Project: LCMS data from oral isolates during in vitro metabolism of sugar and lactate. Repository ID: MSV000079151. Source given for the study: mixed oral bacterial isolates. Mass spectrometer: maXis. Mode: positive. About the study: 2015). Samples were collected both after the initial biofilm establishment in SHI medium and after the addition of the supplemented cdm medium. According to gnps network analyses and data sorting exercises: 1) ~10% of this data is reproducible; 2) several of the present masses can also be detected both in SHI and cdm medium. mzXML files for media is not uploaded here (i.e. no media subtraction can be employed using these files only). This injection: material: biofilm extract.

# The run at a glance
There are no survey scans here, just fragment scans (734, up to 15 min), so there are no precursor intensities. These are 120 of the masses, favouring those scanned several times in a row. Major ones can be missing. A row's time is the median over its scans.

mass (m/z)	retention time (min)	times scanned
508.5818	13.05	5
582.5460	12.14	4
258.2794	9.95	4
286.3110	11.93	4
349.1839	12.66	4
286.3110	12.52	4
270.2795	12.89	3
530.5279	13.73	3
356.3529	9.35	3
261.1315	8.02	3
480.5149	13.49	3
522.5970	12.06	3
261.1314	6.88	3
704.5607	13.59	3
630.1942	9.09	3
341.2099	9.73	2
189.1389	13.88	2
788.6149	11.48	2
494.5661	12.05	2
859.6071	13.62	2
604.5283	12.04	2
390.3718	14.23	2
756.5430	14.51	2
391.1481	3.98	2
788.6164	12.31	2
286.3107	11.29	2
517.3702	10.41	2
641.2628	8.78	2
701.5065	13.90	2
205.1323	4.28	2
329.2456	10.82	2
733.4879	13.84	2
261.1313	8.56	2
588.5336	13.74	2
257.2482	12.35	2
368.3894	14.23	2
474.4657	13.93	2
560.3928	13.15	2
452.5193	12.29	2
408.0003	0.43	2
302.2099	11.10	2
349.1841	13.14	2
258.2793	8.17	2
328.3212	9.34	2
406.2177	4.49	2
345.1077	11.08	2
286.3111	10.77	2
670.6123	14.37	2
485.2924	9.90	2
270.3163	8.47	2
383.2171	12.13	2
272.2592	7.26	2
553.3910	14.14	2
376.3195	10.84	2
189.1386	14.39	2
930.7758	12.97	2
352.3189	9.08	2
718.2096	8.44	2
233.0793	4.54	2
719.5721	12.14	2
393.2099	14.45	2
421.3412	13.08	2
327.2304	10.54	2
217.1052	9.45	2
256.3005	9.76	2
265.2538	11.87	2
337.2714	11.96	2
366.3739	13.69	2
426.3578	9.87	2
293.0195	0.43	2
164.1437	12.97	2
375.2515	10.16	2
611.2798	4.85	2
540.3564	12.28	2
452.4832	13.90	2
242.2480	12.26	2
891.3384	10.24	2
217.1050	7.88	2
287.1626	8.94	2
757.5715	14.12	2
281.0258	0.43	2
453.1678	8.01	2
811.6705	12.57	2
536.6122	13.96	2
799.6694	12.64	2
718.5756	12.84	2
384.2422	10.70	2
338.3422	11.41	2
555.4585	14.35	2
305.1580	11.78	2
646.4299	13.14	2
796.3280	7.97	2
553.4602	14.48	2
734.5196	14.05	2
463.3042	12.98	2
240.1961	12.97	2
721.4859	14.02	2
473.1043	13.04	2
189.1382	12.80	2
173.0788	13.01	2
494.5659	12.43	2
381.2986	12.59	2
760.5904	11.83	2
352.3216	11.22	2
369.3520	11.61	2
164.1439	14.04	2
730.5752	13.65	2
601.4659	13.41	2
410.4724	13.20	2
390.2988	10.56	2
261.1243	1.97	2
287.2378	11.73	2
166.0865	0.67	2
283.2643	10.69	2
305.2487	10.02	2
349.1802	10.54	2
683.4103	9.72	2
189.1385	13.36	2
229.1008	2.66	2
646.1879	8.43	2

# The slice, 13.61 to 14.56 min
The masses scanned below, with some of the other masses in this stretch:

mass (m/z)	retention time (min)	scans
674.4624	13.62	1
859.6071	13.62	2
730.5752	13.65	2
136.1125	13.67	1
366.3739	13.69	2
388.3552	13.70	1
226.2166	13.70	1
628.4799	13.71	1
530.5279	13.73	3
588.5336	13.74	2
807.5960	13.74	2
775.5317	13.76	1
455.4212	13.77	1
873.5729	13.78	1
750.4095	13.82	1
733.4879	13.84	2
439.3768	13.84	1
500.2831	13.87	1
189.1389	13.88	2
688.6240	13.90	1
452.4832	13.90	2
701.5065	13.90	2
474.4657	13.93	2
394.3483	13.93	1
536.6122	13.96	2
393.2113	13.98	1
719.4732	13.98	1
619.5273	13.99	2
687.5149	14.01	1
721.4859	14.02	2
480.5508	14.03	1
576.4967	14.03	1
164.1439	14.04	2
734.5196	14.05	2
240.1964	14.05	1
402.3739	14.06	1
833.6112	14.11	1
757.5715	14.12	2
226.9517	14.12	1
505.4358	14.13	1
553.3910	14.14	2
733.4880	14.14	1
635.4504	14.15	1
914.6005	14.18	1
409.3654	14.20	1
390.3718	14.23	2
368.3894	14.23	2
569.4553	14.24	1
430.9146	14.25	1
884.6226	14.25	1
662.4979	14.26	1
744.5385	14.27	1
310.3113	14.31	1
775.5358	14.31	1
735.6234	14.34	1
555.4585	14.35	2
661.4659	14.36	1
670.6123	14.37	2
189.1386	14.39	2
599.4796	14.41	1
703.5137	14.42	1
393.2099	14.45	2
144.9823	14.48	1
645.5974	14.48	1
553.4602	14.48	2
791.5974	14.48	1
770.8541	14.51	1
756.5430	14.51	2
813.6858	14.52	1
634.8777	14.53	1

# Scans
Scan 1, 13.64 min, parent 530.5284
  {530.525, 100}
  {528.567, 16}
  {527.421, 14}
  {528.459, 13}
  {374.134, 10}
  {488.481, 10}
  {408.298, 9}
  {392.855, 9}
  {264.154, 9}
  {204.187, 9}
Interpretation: Tentative composition C34H69NNaO+. This ion alone may not settle the call.

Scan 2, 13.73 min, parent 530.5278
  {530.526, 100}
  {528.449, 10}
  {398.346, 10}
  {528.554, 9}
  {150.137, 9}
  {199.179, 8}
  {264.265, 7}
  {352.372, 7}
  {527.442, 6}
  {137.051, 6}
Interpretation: Tentative composition C34H69NNaO+. This ion alone may not settle the call.

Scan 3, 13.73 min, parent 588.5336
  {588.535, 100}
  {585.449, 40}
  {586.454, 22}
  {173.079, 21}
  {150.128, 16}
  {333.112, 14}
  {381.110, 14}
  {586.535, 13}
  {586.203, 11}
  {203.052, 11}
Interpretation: Tentative composition C36H71NNaO3+. This ion alone may not settle the call.

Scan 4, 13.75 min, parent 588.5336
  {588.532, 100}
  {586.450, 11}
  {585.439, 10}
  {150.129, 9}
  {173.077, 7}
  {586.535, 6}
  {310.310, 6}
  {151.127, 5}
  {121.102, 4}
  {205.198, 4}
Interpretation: Tentative composition C36H71NNaO3+. This ion alone may not settle the call.

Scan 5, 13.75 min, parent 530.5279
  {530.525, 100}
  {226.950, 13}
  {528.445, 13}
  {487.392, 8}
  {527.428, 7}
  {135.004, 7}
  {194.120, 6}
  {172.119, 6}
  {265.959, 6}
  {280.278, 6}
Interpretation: Tentative composition C34H69NNaO+. This ion alone may not settle the call.

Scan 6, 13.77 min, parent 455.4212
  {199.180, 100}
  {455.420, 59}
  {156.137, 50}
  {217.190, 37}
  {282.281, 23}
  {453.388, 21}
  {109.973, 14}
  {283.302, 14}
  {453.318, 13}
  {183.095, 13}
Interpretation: Candidate ion formulas, none certain: C27H55N2O3+, score 0.22.

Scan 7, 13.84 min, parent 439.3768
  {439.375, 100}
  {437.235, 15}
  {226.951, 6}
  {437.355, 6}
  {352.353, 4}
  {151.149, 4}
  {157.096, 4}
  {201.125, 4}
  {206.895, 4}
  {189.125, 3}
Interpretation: By mass alone: 151.149 C11H19+.

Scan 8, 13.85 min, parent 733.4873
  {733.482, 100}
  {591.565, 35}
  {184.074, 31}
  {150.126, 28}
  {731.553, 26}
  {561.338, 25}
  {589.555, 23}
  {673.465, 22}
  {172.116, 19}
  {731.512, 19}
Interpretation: Losses from the precursor: C2H4O2 to 673.465.

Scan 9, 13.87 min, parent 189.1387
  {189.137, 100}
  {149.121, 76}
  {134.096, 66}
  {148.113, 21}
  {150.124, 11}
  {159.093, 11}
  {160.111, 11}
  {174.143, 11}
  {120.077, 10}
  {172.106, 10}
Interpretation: Ion formula C12H17N2+; adduct and structure open. This scan alone may not settle the call.
Assigned peaks: 134.096 = C9H12N+ loss of C3H5N; 148.113 = C10H14N+ loss of C2H3N; 159.093 = C10H11N2+ loss of C2H6; 160.111 = C11H14N+ loss of CH3N; 189.137 = C12H17N2+ (precursor)

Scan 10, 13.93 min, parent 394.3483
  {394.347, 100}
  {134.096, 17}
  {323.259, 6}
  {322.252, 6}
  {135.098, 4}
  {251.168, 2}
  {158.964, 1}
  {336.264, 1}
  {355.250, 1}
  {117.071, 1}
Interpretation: Tentatively DODPA, CC(C)(C)CC(C)(C)c1ccc(Nc2ccc(C(C)(C)CC(C)(C)C)cc2)cc1 (C28H43N, [M+H]+). Class: Benzene and substituted derivatives.
Possible structures for C28H43N [M+H]+ (probability): DODPA, CC(C)(C)CC(C)(C)c1ccc(Nc2ccc(C(C)(C)CC(C)(C)C)cc2)cc1, p=67%; CCCCCC(C)(C)c1ccc(Nc2ccc(C(C)(C)CCCCC)cc2)cc1, p=12%; CCC(C)(C)C(C)(C)c1ccc(Nc2ccc(C(C)(C)C(C)(C)CC)cc2)cc1, p=4%; not listed, p=17%
Assigned peaks: 117.071 = C9H9+; 134.096 = C9H12N+; 322.252 = C23H32N+ loss of C5H12; 336.264 = C24H34N+ loss of C4H10; 394.347 = C28H44N+ (precursor)

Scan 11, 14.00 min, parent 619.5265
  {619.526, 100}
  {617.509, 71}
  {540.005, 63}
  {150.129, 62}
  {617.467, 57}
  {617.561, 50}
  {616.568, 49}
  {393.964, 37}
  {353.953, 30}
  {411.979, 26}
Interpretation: By mass alone: 150.129 C10H16N+.

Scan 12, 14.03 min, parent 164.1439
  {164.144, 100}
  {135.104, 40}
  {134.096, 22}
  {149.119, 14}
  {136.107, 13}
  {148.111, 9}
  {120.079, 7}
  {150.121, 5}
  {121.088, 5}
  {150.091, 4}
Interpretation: Ion C11H18N+, likely [M+H]+ of C11H17N; structure open.
Assigned peaks: 120.079 = C8H10N+ loss of C3H8; 134.096 = C9H12N+ loss of C2H6; 148.111 = C10H14N+ loss of CH4; 164.144 = C11H18N+ (precursor)

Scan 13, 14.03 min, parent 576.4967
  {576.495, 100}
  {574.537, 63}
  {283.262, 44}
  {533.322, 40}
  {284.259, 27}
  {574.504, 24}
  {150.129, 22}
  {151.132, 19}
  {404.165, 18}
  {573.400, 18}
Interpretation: Tentative composition C34H67NNaO4+. This ion alone may not settle the call. Much of the strong signal is not assigned to this ion.

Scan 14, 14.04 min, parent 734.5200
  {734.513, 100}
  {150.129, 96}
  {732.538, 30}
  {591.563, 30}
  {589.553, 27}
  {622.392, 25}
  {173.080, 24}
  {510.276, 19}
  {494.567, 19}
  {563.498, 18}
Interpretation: By mass alone: 150.129 C10H16N+.

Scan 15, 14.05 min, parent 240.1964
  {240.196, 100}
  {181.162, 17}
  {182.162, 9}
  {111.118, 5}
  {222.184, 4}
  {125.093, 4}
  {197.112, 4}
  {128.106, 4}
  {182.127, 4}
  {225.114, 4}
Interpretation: Tentative composition C14H26NO2+. This scan alone may not settle the call.

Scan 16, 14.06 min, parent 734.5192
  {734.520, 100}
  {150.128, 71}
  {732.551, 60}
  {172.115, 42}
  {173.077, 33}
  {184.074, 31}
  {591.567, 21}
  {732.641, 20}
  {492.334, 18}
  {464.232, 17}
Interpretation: By mass alone: 150.128 C10H16N+.

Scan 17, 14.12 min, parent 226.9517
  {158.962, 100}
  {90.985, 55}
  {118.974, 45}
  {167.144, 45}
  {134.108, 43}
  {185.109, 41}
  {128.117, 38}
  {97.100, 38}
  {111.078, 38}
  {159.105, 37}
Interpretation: Unassigned.

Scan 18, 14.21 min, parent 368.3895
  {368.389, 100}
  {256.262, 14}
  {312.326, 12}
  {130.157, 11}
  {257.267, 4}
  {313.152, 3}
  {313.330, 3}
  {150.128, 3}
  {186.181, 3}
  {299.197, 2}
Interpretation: Tentative composition C24H50NO+.

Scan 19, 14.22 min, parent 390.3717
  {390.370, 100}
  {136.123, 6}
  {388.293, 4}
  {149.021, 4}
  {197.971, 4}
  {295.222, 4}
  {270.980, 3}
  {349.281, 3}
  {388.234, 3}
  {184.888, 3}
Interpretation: Tentative composition C24H49NNaO+. This ion alone may not settle the call.

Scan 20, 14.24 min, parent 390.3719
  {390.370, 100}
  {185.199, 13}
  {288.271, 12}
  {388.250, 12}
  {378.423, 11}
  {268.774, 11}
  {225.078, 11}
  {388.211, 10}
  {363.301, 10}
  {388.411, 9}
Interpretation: Tentative composition C24H49NNaO+. This ion alone may not settle the call.

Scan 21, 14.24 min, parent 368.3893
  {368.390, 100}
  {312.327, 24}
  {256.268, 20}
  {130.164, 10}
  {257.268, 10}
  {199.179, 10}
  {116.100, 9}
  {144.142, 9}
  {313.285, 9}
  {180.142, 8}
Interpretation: Tentative composition C24H50NO+. This scan alone may not settle the call.

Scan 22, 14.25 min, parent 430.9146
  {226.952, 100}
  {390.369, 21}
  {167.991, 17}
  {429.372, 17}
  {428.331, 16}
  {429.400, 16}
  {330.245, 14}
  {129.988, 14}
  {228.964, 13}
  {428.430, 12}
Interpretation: Reads as salt cluster ion. This scan alone may not settle the call.

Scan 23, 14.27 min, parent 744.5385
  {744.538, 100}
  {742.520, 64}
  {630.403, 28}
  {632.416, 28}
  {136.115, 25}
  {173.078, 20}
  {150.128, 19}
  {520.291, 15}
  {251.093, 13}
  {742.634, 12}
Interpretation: Not annotated.

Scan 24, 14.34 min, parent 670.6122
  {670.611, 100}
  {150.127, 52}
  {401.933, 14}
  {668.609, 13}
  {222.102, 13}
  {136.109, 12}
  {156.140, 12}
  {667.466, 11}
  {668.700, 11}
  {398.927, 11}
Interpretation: By mass alone: 156.140 C9H18NO+.

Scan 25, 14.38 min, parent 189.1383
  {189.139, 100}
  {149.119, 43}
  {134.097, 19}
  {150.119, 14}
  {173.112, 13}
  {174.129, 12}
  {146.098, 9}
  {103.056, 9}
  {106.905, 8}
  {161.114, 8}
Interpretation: Tentative composition C12H17N2+. This scan alone may not settle the call.

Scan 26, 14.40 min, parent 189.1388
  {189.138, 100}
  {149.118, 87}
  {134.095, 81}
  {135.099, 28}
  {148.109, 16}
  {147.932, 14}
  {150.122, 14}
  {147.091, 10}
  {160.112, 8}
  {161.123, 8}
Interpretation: Ion formula C12H17N2+; adduct and structure open. This scan alone may not settle the call.
Assigned peaks: 134.095 = C9H12N+ loss of C3H5N; 147.091 = C9H11N2+ loss of C3H6; 160.112 = C11H14N+ loss of CH3N; 189.138 = C12H17N2+ (precursor)

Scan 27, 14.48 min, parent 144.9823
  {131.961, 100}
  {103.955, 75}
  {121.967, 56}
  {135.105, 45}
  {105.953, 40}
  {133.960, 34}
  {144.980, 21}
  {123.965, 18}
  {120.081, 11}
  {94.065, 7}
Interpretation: Reads as inorganic or metal-containing ion.

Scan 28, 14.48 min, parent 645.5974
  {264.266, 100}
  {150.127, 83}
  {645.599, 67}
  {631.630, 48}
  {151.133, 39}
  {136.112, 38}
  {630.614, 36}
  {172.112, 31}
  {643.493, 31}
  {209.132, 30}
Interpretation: By mass alone: 136.112 C9H14N+.

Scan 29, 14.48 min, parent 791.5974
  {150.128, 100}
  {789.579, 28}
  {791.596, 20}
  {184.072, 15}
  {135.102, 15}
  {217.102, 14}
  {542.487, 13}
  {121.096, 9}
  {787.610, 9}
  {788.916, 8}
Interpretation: Tentatively the lipid PC 34:2;O (C42H80NO9P, [M+NH4]+).
Assigned peaks: 121.096 = C4H13N2O2+; 135.102 = C6H15O3+; 150.128 = C10H16N+; 184.072 = C5H15NO4P+; 217.102 = C17H13+; 791.596 = C42H84N2O9P+ (precursor)

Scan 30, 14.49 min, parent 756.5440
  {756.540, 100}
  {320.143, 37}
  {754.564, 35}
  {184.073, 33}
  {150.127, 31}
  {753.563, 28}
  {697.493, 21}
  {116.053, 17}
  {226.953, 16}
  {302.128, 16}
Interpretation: Unknown.

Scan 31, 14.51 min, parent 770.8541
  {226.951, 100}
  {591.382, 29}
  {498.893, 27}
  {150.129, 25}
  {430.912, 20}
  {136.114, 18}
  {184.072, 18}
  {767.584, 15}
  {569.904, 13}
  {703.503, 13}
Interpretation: By mass alone: 150.129 C10H16N+, 136.114 C9H14N+.

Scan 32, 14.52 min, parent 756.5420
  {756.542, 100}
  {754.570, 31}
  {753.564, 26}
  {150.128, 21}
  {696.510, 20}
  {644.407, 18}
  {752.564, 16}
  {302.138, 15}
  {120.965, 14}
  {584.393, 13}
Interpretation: Losses from the precursor: C2H4O2 to 696.510. By mass alone: 150.128 C10H16N+.

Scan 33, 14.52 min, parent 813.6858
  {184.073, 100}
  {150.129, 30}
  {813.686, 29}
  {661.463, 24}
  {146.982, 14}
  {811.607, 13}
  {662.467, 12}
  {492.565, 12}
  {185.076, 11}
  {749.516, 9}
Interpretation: Probably SM 42:2;O2, C47H93N2O6P, as [M+H]+.
Assigned peaks: 146.982 = C4H4O4P+; 150.129 = C10H16N+; 813.686 = C47H94N2O6P+ (precursor)

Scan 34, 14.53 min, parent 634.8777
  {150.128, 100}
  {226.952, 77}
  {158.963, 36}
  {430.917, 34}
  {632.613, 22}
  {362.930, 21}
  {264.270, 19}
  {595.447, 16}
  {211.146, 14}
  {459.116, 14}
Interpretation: No confident match or formula.

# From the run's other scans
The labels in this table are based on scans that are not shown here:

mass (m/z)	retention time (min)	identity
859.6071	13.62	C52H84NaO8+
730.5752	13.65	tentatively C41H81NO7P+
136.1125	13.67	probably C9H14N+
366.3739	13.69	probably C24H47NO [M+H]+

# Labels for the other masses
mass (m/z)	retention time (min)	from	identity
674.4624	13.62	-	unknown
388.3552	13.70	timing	probably [M+Na]+ of the molecule that gives 366.3739 (C24H47NO)
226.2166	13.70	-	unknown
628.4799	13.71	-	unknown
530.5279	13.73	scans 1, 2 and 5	tentatively C34H69NNaO+
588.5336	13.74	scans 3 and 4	tentatively C36H71NNaO3+
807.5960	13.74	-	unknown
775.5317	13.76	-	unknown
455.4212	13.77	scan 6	unknown
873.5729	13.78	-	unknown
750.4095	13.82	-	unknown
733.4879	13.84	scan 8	unknown
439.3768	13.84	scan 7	unknown
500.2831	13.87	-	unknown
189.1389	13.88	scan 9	probably C12H17N2+
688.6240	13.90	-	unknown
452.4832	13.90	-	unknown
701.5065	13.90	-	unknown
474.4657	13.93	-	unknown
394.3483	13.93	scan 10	tentatively DODPA, C28H43N [M+H]+, usually a lab contaminant
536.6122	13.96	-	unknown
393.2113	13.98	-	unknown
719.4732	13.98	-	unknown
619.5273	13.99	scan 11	unknown
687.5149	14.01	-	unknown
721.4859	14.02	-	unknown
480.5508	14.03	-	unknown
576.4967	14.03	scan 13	tentatively C34H67NNaO4+ (the spectrum may be mixed)
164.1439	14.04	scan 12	probably C11H17N [M+H]+
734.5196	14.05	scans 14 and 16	unknown
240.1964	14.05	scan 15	tentatively C14H26NO2+
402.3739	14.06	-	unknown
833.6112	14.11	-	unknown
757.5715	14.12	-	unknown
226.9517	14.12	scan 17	unknown
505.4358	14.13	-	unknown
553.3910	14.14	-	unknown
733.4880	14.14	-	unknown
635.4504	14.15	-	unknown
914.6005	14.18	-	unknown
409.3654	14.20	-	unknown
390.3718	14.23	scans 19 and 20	tentatively C24H49NNaO+
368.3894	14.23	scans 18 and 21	tentatively C24H50NO+
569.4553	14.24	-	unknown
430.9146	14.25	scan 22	probably a salt cluster ion
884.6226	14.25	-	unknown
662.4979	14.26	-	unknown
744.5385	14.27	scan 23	unknown
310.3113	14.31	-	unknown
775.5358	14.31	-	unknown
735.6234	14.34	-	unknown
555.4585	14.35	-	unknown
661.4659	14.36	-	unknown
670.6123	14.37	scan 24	unknown
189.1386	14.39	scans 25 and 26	tentatively C12H17N2+
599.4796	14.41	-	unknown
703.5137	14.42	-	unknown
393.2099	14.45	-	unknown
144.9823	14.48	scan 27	probably an inorganic or metal-containing ion
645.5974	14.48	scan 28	unknown
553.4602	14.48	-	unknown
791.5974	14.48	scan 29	tentatively PC 34:2;O, C42H80NO9P [M+NH4]+
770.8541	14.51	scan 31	unknown
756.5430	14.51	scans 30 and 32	unknown
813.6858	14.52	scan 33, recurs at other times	likely SM 42:2;O2, C47H93N2O6P [M+H]+ (perhaps background, or a peak's tail)
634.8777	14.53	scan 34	unknown

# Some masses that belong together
- At 13.69 min, 2 masses probably come from one molecule, C24H47NO: 366.3739 [M+H]+ and 388.3552 [M+Na]+.